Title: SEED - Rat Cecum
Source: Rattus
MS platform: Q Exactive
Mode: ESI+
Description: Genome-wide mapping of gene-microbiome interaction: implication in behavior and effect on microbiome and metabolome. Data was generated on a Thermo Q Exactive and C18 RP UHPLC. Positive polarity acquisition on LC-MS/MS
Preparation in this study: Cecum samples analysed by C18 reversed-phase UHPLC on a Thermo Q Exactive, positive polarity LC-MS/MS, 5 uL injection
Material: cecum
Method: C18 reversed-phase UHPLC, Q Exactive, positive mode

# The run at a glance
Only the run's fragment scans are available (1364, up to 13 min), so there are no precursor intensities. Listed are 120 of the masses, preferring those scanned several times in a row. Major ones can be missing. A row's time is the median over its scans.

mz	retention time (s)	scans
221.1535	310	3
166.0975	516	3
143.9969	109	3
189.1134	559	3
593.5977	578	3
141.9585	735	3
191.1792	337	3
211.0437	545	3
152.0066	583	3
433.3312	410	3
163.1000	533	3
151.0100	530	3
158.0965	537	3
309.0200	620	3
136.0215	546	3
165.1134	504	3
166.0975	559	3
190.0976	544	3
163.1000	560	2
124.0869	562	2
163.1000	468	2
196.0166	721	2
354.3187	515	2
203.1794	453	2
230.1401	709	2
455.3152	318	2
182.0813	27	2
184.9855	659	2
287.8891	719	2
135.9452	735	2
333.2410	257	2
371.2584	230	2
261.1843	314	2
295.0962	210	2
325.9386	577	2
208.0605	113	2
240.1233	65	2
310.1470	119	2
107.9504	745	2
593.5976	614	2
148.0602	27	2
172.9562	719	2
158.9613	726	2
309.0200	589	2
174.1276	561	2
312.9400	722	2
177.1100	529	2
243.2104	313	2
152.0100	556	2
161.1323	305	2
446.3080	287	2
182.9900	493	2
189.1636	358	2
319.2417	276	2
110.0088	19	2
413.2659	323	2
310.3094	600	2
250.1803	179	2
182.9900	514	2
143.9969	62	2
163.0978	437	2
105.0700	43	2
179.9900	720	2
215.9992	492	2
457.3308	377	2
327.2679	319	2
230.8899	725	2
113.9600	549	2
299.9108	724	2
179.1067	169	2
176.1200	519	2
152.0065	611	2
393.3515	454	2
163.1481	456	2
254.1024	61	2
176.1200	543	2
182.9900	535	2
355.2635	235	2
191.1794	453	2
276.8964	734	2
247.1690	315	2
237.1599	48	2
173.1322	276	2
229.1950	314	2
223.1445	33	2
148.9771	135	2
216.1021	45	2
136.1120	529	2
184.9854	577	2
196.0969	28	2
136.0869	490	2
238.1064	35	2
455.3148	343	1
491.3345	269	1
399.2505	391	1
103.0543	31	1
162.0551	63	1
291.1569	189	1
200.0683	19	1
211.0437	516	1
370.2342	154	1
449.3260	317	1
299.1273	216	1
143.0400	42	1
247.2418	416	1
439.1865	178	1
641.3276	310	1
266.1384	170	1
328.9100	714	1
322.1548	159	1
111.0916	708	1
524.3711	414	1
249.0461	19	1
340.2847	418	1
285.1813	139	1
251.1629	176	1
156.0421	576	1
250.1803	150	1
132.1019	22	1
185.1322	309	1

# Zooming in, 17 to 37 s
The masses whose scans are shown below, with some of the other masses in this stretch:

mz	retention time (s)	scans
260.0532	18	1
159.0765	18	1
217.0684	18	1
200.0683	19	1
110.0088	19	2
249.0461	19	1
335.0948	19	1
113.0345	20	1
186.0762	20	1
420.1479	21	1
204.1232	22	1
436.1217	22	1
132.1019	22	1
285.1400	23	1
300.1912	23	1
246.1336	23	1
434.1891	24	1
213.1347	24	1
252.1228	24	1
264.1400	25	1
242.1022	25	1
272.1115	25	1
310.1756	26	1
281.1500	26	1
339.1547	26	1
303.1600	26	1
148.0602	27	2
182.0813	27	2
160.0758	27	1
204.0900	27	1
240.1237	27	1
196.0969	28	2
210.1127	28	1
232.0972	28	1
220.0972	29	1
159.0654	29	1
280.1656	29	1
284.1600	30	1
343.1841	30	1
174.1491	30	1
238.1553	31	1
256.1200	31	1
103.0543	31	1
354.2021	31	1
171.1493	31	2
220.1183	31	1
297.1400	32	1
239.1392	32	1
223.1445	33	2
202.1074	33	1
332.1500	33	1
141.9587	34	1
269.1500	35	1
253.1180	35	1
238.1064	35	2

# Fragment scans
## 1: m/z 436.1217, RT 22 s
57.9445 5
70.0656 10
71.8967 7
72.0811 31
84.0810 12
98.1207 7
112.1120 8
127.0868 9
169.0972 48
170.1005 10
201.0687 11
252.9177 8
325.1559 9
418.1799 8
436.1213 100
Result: By mass alone: 169.0972 C8H13N2O2+, 127.0868 C6H11N2O+, 112.1120 C7H14N+, 84.0810 C5H10N+, 72.0811 C4H10N+, 70.0656 C4H8N+. Commonly read as 84.0810 (lysine or pipecolate immonium), 70.0656 (proline immonium), though other structures fit. No formula scored well. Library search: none.

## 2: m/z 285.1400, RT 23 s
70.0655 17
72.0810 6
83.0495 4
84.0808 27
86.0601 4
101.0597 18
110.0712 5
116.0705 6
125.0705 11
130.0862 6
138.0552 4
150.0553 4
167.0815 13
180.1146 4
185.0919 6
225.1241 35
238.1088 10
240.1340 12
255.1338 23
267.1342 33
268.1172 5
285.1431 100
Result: By mass alone: 138.0552 C7H8NO2+, 130.0862 C6H12NO2+, 116.0705 C5H10NO2+, 86.0601 C4H8NO+, 84.0808 C5H10N+, 83.0495 C5H7O+, 72.0810 C4H10N+, 70.0655 C4H8N+. Commonly read as 84.0808 (lysine or pipecolate immonium), 70.0655 (proline immonium), though other structures fit. No formula scored well. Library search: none.

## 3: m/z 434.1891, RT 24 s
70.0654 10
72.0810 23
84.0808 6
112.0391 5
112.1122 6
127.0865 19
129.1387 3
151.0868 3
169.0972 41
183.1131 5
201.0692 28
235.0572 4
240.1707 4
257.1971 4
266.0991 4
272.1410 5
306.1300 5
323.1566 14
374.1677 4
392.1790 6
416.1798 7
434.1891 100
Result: Likely formula C17H31N5O4S2 ([M+H]+, ion C17H32N5O4S2+). (p = 0.87). Class: Carboxylic acids and derivatives.
Peaks: 70.0654 C4H8N+; 72.0810 C4H10N+; 84.0808 C5H10N+; 112.0391 C5H6NO2+; 112.1122 C7H14N+; 127.0865 C6H11N2O+; 129.1387 C7H17N2+; 151.0868 C8H11N2O+; 169.0972 C8H13N2O2+; 183.1131 C9H15N2O2+; 240.1707 C12H22N3O2+; 257.1971 C12H25N4O2+; 266.0991 C9H20N3O2S2+; 306.1300 C12H24N3O2S2+; 323.1566 C12H27N4O2S2+; 374.1677 C15H28N5O2S2+ (C2H4O2 lost); 392.1790 C15H30N5O3S2+ (C2H2O lost); 416.1798 C17H30N5O3S2+ (H2O lost); 434.1891 precursor

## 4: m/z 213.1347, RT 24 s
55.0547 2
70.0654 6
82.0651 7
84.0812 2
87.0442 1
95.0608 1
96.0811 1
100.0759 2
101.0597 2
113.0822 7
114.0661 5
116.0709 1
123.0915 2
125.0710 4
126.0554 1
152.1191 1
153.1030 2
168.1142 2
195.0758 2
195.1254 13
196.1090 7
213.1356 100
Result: Ion formula C9H17N4O2+; adduct and structure open. (p = 0.98).
Peaks: 55.0547 C4H7+; 70.0654 C4H8N+; 82.0651 C5H8N+; 84.0812 C5H10N+; 87.0442 C4H7O2+; 95.0608 C5H7N2+; 96.0811 C6H10N+; 100.0759 C5H10NO+; 101.0597 C5H9O2+; 113.0822 C4H9N4+; 114.0661 C4H8N3O+ (C5H9NO lost); 123.0915 C7H11N2+ (C2H6N2O2 lost); 125.0710 C6H9N2O+ (C3H8N2O lost); 126.0554 C6H8NO2+ (C3H9N3 lost); 152.1191 C8H14N3+ (CH3NO2 lost); 153.1030 C8H13N2O+ (CH4N2O lost); 196.1090 C9H14N3O2+ (NH3 lost); 213.1356 precursor

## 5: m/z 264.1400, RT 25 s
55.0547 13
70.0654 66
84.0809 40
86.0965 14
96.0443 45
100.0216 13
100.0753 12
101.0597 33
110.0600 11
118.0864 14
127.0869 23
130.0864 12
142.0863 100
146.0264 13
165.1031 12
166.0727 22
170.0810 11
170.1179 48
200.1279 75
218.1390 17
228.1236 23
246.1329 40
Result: By mass alone: 110.0600 C6H8NO+, 100.0753 C5H10NO+, 96.0443 C5H6NO+, 86.0965 C5H12N+, 84.0809 C5H10N+, 70.0654 C4H8N+, 55.0547 C4H7+. Commonly read as 84.0809 (lysine or pipecolate immonium), 70.0654 (proline immonium), though other structures fit. No formula scored well. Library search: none.

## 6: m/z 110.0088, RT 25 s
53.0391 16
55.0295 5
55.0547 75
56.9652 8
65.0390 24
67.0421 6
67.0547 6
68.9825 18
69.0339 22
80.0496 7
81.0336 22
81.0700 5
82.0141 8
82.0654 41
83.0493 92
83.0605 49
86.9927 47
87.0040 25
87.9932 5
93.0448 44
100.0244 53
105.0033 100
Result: Likely magnesium adduct ion: MgC3H4NO2+. (p = 0.56)

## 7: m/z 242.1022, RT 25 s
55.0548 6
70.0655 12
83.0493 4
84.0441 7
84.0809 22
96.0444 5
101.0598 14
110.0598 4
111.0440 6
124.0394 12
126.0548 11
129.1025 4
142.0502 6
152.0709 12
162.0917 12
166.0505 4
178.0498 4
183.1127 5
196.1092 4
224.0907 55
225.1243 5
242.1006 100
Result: Losses from the precursor: H2O to 224.0907. By mass alone: 152.0709 C8H10NO2+, 142.0502 C6H8NO3+, 126.0548 C6H8NO2+, 124.0394 C6H6NO2+, 111.0440 C6H7O2+, 110.0598 C6H8NO+, 101.0598 C5H9O2+, 96.0444 C5H6NO+, 84.0809 C5H10N+, 84.0441 C4H6NO+, 83.0493 C5H7O+, 70.0655 C4H8N+, 55.0548 C4H7+. Commonly read as 84.0809 (lysine or pipecolate immonium), 70.0655 (proline immonium), though other structures fit. No formula scored well. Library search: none.

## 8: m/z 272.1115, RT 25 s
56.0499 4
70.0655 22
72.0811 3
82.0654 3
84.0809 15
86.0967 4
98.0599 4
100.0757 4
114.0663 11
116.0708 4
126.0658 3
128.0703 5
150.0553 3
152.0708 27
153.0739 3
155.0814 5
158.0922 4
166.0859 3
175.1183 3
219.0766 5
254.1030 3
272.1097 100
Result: By mass alone: 155.0814 C7H11N2O2+, 152.0708 C8H10NO2+, 128.0703 C6H10NO2+, 126.0658 C5H8N3O+, 116.0708 C5H10NO2+, 114.0663 C4H8N3O+, 100.0757 C5H10NO+, 98.0599 C5H8NO+, 86.0967 C5H12N+, 84.0809 C5H10N+, 82.0654 C5H8N+, 72.0811 C4H10N+, 70.0655 C4H8N+, 56.0499 C3H6N+. Commonly read as 84.0809 (lysine or pipecolate immonium), 70.0655 (proline immonium), though other structures fit. Candidate ion formulas, none certain: C11H15N5NaO2+, score 0.10. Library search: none.

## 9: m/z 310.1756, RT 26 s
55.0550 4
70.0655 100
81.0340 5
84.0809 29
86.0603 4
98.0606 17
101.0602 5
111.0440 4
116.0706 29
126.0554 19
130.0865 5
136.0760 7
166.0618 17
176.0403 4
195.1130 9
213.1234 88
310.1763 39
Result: [M+H]+ of C15H23N3O4; probably Pro-Pro-Pro, O=C(O)C1CCCN1C(=O)C1CCCN1C(=O)C1CCCN1 or a near isomer. (p = 0.77). Class: Polypeptides.
Peaks: 55.0550 C4H7+; 70.0655 C4H8N+; 81.0340 C5H5O+; 84.0809 C5H10N+; 86.0603 C4H8NO+; 98.0606 C5H8NO+; 101.0602 C5H9O2+; 111.0440 C6H7O2+; 116.0706 C5H10NO2+; 126.0554 C6H8NO2+; 130.0865 C6H12NO2+; 136.0760 C8H10NO+; 166.0618 C7H8N3O2+; 195.1130 C10H15N2O2+; 213.1234 C10H17N2O3+ (C5H7NO lost); 310.1763 precursor

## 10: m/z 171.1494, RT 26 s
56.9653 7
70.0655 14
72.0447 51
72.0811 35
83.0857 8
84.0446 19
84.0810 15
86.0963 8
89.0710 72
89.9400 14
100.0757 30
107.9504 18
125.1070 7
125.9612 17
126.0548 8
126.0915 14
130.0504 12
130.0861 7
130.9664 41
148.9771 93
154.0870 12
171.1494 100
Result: Tentative composition C9H19N2O+. (p = 0.86).
Peaks: 70.0655 C4H8N+; 72.0447 C3H6NO+ (C6H13N lost); 72.0811 C4H10N+ (C5H9NO lost); 83.0857 C6H11+ (C3H8N2O lost); 84.0446 C4H6NO+ (C5H13N lost); 84.0810 C5H10N+ (C4H9NO lost); 86.0963 C5H12N+ (C4H7NO lost); 89.0710 C3H9N2O+ (C6H10 lost); 100.0757 C5H10NO+ (C4H9N lost); 125.1070 C7H13N2+ (C2H6O lost); 126.0915 C7H12NO+ (C2H7N lost); 171.1494 precursor

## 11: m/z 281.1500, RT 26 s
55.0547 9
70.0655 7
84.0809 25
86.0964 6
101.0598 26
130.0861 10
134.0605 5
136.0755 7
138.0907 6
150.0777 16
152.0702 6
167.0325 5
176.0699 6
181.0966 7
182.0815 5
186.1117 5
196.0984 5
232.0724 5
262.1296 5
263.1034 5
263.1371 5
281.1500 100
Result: Tentative composition C14H21N2O4+. Another ion of the same compound would help confirm this. (p = 0.72).
Peaks: 55.0547 C4H7+; 70.0655 C4H8N+; 84.0809 C5H10N+; 86.0964 C5H12N+; 101.0598 C5H9O2+; 130.0861 C6H12NO2+; 134.0605 C8H8NO+; 136.0755 C8H10NO+; 138.0907 C8H12NO+; 152.0702 C8H10NO2+; 176.0699 C10H10NO2+; 181.0966 C9H13N2O2+; 182.0815 C9H12NO3+ (C5H9NO lost); 186.1117 C9H16NO3+ (C5H5NO lost); 281.1500 precursor

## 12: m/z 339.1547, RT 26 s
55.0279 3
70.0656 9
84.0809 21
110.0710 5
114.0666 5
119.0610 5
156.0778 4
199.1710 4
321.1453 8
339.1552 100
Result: Tentatively Nicotine glucuronide, CN1CCCC1c1ccc[n+](C2OC(C(=O)[O-])C(O)C(O)C2O)c1 (C16H22N2O6, [M+H]+). (p = 0.60).
Structure candidates for C16H22N2O6 [M+H]+, most likely first: Nicotine glucuronide, CN1CCCC1c1ccc[n+](C2OC(C(=O)[O-])C(O)C(O)C2O)c1 60%; not listed 40%
Peaks: 70.0656 C4H8N+; 84.0809 C5H10N+; 119.0610 C7H7N2+; 321.1453 C16H21N2O5+ (H2O lost); 339.1552 precursor

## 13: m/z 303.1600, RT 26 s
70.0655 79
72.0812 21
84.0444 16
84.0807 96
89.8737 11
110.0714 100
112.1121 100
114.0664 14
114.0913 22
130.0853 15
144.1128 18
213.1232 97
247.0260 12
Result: By mass alone: 144.1128 C6H14N3O+, 114.0913 C6H12NO+, 114.0664 C4H8N3O+, 112.1121 C7H14N+, 110.0714 C5H8N3+, 84.0807 C5H10N+, 84.0444 C4H6NO+, 72.0812 C4H10N+, 70.0655 C4H8N+. Commonly read as 110.0714 (histidine immonium), 84.0807 (lysine or pipecolate immonium), 84.0444 (glutamate or glutamine fragment), though other structures fit. No formula scored well. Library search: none.

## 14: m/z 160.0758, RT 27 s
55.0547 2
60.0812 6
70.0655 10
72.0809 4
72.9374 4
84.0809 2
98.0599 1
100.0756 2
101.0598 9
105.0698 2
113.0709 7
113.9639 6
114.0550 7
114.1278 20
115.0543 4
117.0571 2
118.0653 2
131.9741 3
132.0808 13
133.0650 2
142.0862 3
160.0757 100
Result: Likely formula C10H9NO ([M+H]+, ion C10H10NO+).

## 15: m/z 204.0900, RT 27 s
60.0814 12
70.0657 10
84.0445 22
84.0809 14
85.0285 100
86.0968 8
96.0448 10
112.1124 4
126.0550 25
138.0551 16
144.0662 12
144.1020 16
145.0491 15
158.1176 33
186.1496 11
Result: By mass alone: 138.0551 C7H8NO2+, 96.0448 C5H6NO+, 86.0968 C5H12N+, 84.0809 C5H10N+, 84.0445 C4H6NO+, 70.0657 C4H8N+. Commonly read as 84.0445 (glutamate or glutamine fragment), though other structures fit. No formula scored well. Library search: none.

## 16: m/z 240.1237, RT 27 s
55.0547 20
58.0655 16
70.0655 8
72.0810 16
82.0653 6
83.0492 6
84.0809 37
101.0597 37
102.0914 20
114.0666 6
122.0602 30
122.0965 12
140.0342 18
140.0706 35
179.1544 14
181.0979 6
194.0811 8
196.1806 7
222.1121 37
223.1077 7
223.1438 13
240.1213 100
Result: Losses from the precursor: H2O to 222.1121, C2H6O to 194.0811. Candidate ion formulas, none certain: C12H18NO4+, score 0.77. If right, neutral C12H17NO4, [M+H]+. Assuming C12H18NO4+: assigned ions: 222.1121 C12H16NO3+, 194.0811 C10H12NO3+, 140.0706 C7H10NO2+, 140.0342 C6H6NO3+, 122.0965 C8H12N+, 122.0602 C7H8NO+, 102.0914 C5H12NO+, 101.0597 C5H9O2+, 84.0809 C5H10N+, 83.0492 C5H7O+, 82.0653 C5H8N+, 72.0810 C4H10N+, 70.0655 C4H8N+, 58.0655 C3H8N+, 55.0547 C4H7+. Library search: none.

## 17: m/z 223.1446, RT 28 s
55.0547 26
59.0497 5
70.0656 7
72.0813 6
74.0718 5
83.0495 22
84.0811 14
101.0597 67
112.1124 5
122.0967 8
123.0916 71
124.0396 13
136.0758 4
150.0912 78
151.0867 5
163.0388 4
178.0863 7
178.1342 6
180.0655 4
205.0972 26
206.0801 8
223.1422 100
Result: By mass alone: 151.0867 C8H11N2O+, 150.0912 C9H12NO+, 136.0758 C8H10NO+, 124.0396 C6H6NO2+, 123.0916 C7H11N2+, 122.0967 C8H12N+, 112.1124 C7H14N+, 101.0597 C5H9O2+, 84.0811 C5H10N+, 83.0495 C5H7O+, 74.0718 C2H8N3+, 72.0813 C4H10N+, 70.0656 C4H8N+, 59.0497 C3H7O+, 55.0547 C4H7+. Commonly read as 84.0811 (lysine or pipecolate immonium), though other structures fit. Candidate ion formulas, none certain: C12H19N2O2+, score 0.26. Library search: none.

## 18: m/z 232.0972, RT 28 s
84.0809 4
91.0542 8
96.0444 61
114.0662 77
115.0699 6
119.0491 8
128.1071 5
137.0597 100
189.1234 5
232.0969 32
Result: Tentative composition C13H14NO3+. (p = 0.58).
Structure candidates for C13H14NO3 [M]+, most likely first: Oc1ccc[n+](CCc2ccc(O)c(O)c2)c1 (in silico) 18%; not listed 82%
Peaks: 84.0809 C5H10N+; 91.0542 C7H7+; 96.0444 C5H6NO+; 119.0491 C8H7O+; 137.0597 C8H9O2+ (C5H5NO lost); 232.0969 precursor

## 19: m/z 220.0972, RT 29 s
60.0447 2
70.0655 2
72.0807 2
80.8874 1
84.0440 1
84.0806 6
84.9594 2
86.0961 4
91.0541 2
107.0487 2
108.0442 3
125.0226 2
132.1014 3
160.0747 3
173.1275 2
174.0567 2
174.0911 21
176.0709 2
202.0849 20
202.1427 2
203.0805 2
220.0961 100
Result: Tentative composition C12H14NO3+. (p = 0.81).
Peaks: 60.0447 C2H6NO+; 70.0655 C4H8N+; 72.0807 C4H10N+; 84.0440 C4H6NO+; 84.0806 C5H10N+; 91.0541 C7H7+; 107.0487 C7H7O+; 108.0442 C6H6NO+; 125.0226 C6H5O3+ (C6H9N lost); 160.0747 C10H10NO+ (C2H4O2 lost); 174.0911 C11H12NO+ (CH2O2 lost); 176.0709 C10H10NO2+ (C2H4O lost); 220.0961 precursor

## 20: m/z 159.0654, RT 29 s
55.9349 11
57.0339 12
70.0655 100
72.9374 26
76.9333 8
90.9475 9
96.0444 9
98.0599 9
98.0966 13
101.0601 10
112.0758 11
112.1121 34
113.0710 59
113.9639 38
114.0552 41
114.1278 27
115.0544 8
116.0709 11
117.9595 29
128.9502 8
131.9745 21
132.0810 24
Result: By mass alone: 114.0552 C5H8NO2+, 113.0710 C5H9N2O+, 101.0601 C5H9O2+, 98.0599 C5H8NO+, 96.0444 C5H6NO+, 57.0339 C3H5O+. No formula scored well. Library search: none.

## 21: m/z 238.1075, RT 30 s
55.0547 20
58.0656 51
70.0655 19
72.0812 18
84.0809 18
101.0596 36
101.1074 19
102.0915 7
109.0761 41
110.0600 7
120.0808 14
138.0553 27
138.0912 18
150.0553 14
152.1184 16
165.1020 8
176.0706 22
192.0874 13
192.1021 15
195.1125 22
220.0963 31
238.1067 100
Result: Likely formula C12H15NO4 ([M+H]+, ion C12H16NO4+). (p = 0.87).
Structure candidates for C12H15NO4 [M+H]+, most likely first: 4-(4-carboxybutylamino)benzoic acid, O=C(O)CCCCNc1ccc(C(=O)O)cc1 15%; not listed 85%
Peaks: 55.0547 C4H7+; 58.0656 C3H8N+; 70.0655 C4H8N+; 72.0812 C4H10N+; 84.0809 C5H10N+; 101.0596 C5H9O2+; 102.0915 C5H12NO+; 110.0600 C6H8NO+; 120.0808 C8H10N+; 138.0553 C7H8NO2+; 138.0912 C8H12NO+; 150.0553 C8H8NO2+ (C4H8O2 lost); 176.0706 C10H10NO2+ (C2H6O2 lost); 192.1021 C11H14NO2+ (CH2O2 lost); 220.0963 C12H14NO3+ (H2O lost); 238.1067 precursor

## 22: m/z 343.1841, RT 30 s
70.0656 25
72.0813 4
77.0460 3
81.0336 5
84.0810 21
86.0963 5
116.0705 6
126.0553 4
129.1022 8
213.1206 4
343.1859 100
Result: By mass alone: 129.1022 C6H13N2O+, 126.0553 C6H8NO2+, 116.0705 C5H10NO2+, 86.0963 C5H12N+, 84.0810 C5H10N+, 81.0336 C5H5O+, 72.0813 C4H10N+, 70.0656 C4H8N+. Commonly read as 86.0963 (leucine or isoleucine immonium), 84.0810 (lysine or pipecolate immonium), 70.0656 (proline immonium), though other structures fit. No formula scored well. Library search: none.

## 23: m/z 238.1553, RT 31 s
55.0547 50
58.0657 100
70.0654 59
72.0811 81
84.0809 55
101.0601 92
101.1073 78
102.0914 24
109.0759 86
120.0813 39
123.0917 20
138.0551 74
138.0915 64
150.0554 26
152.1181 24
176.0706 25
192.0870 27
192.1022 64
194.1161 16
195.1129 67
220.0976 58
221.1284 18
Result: Tentative composition C12H20N3O2+. This scan alone may not settle the call. (p = 0.84).
Peaks: 55.0547 C4H7+; 58.0657 C3H8N+; 70.0654 C4H8N+; 72.0811 C4H10N+; 84.0809 C5H10N+; 101.0601 C5H9O2+; 101.1073 C5H13N2+; 102.0914 C5H12NO+; 109.0759 C6H9N2+; 120.0813 C8H10N+; 123.0917 C7H11N2+; 138.0551 C7H8NO2+; 138.0915 C8H12NO+; 150.0554 C8H8NO2+ (C4H12N2 lost); 152.1181 C8H14N3+ (C4H6O2 lost); 192.1022 C11H14NO2+ (CH6N2 lost); 195.1129 C10H15N2O2+ (C2H5N lost); 221.1284 C12H17N2O2+ (NH3 lost)

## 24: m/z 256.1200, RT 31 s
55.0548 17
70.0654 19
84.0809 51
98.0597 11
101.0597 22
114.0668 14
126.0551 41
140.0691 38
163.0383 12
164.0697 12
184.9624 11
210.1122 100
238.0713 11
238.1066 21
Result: By mass alone: 126.0551 C6H8NO2+, 98.0597 C5H8NO+, 84.0809 C5H10N+, 70.0654 C4H8N+, 55.0548 C4H7+. Commonly read as 84.0809 (lysine or pipecolate immonium), 70.0654 (proline immonium), though other structures fit. No formula scored well. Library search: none.

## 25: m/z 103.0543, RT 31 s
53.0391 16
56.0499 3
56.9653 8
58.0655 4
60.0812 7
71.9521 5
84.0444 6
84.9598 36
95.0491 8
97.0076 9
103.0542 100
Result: Ion formula C8H7+; adduct and structure open. This scan alone may not settle the call.

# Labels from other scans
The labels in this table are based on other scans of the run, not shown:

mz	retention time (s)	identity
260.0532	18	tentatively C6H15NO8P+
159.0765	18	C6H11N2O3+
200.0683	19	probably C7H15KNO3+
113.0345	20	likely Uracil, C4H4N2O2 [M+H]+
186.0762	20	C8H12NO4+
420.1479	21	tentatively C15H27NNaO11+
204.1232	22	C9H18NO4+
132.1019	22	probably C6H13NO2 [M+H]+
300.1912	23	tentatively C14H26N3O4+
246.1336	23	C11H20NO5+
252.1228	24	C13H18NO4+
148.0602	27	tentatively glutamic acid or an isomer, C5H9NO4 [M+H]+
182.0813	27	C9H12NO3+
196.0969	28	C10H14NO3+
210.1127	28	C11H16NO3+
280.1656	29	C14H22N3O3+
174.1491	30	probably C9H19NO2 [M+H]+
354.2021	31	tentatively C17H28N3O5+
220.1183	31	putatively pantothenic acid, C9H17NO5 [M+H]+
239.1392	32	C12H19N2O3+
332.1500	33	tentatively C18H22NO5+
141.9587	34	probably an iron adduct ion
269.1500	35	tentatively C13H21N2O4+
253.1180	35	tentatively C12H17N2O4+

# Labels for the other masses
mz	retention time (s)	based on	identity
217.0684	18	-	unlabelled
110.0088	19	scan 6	probably a magnesium adduct ion
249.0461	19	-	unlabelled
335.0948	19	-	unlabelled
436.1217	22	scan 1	unlabelled
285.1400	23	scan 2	unlabelled
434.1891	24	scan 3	probably C17H31N5O4S2 [M+H]+
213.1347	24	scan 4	C9H17N4O2+
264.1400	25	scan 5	unlabelled
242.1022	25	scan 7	unlabelled
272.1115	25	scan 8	unlabelled
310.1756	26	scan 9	likely Pro-Pro-Pro or an isomer, C15H23N3O4 [M+H]+
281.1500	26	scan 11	tentatively C14H21N2O4+
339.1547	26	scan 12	tentatively Nicotine glucuronide, C16H22N2O6 [M+H]+
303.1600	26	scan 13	unlabelled
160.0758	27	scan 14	probably C10H9NO [M+H]+
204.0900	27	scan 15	unlabelled
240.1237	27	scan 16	unlabelled
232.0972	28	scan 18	tentatively C13H14NO3+
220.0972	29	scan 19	tentatively C12H14NO3+
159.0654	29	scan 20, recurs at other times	unlabelled (perhaps background, or a peak's tail)
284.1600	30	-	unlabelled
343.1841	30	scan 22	unlabelled
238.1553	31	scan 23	tentatively C12H20N3O2+
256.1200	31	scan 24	unlabelled
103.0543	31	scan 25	probably C8H7+
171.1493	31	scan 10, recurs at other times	tentatively C9H19N2O+ (perhaps background, or a peak's tail)
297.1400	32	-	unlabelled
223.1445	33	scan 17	unlabelled
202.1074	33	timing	probably [M+H-H2O]+ of the molecule that gives 220.1183 (putatively pantothenic acid)
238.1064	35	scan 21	probably C12H15NO4 [M+H]+

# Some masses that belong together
- At 31 s, 2 masses probably come from one molecule, putatively pantothenic acid (C9H17NO5): 220.1183 [M+H]+ and 202.1074 [M+H-H2O]+.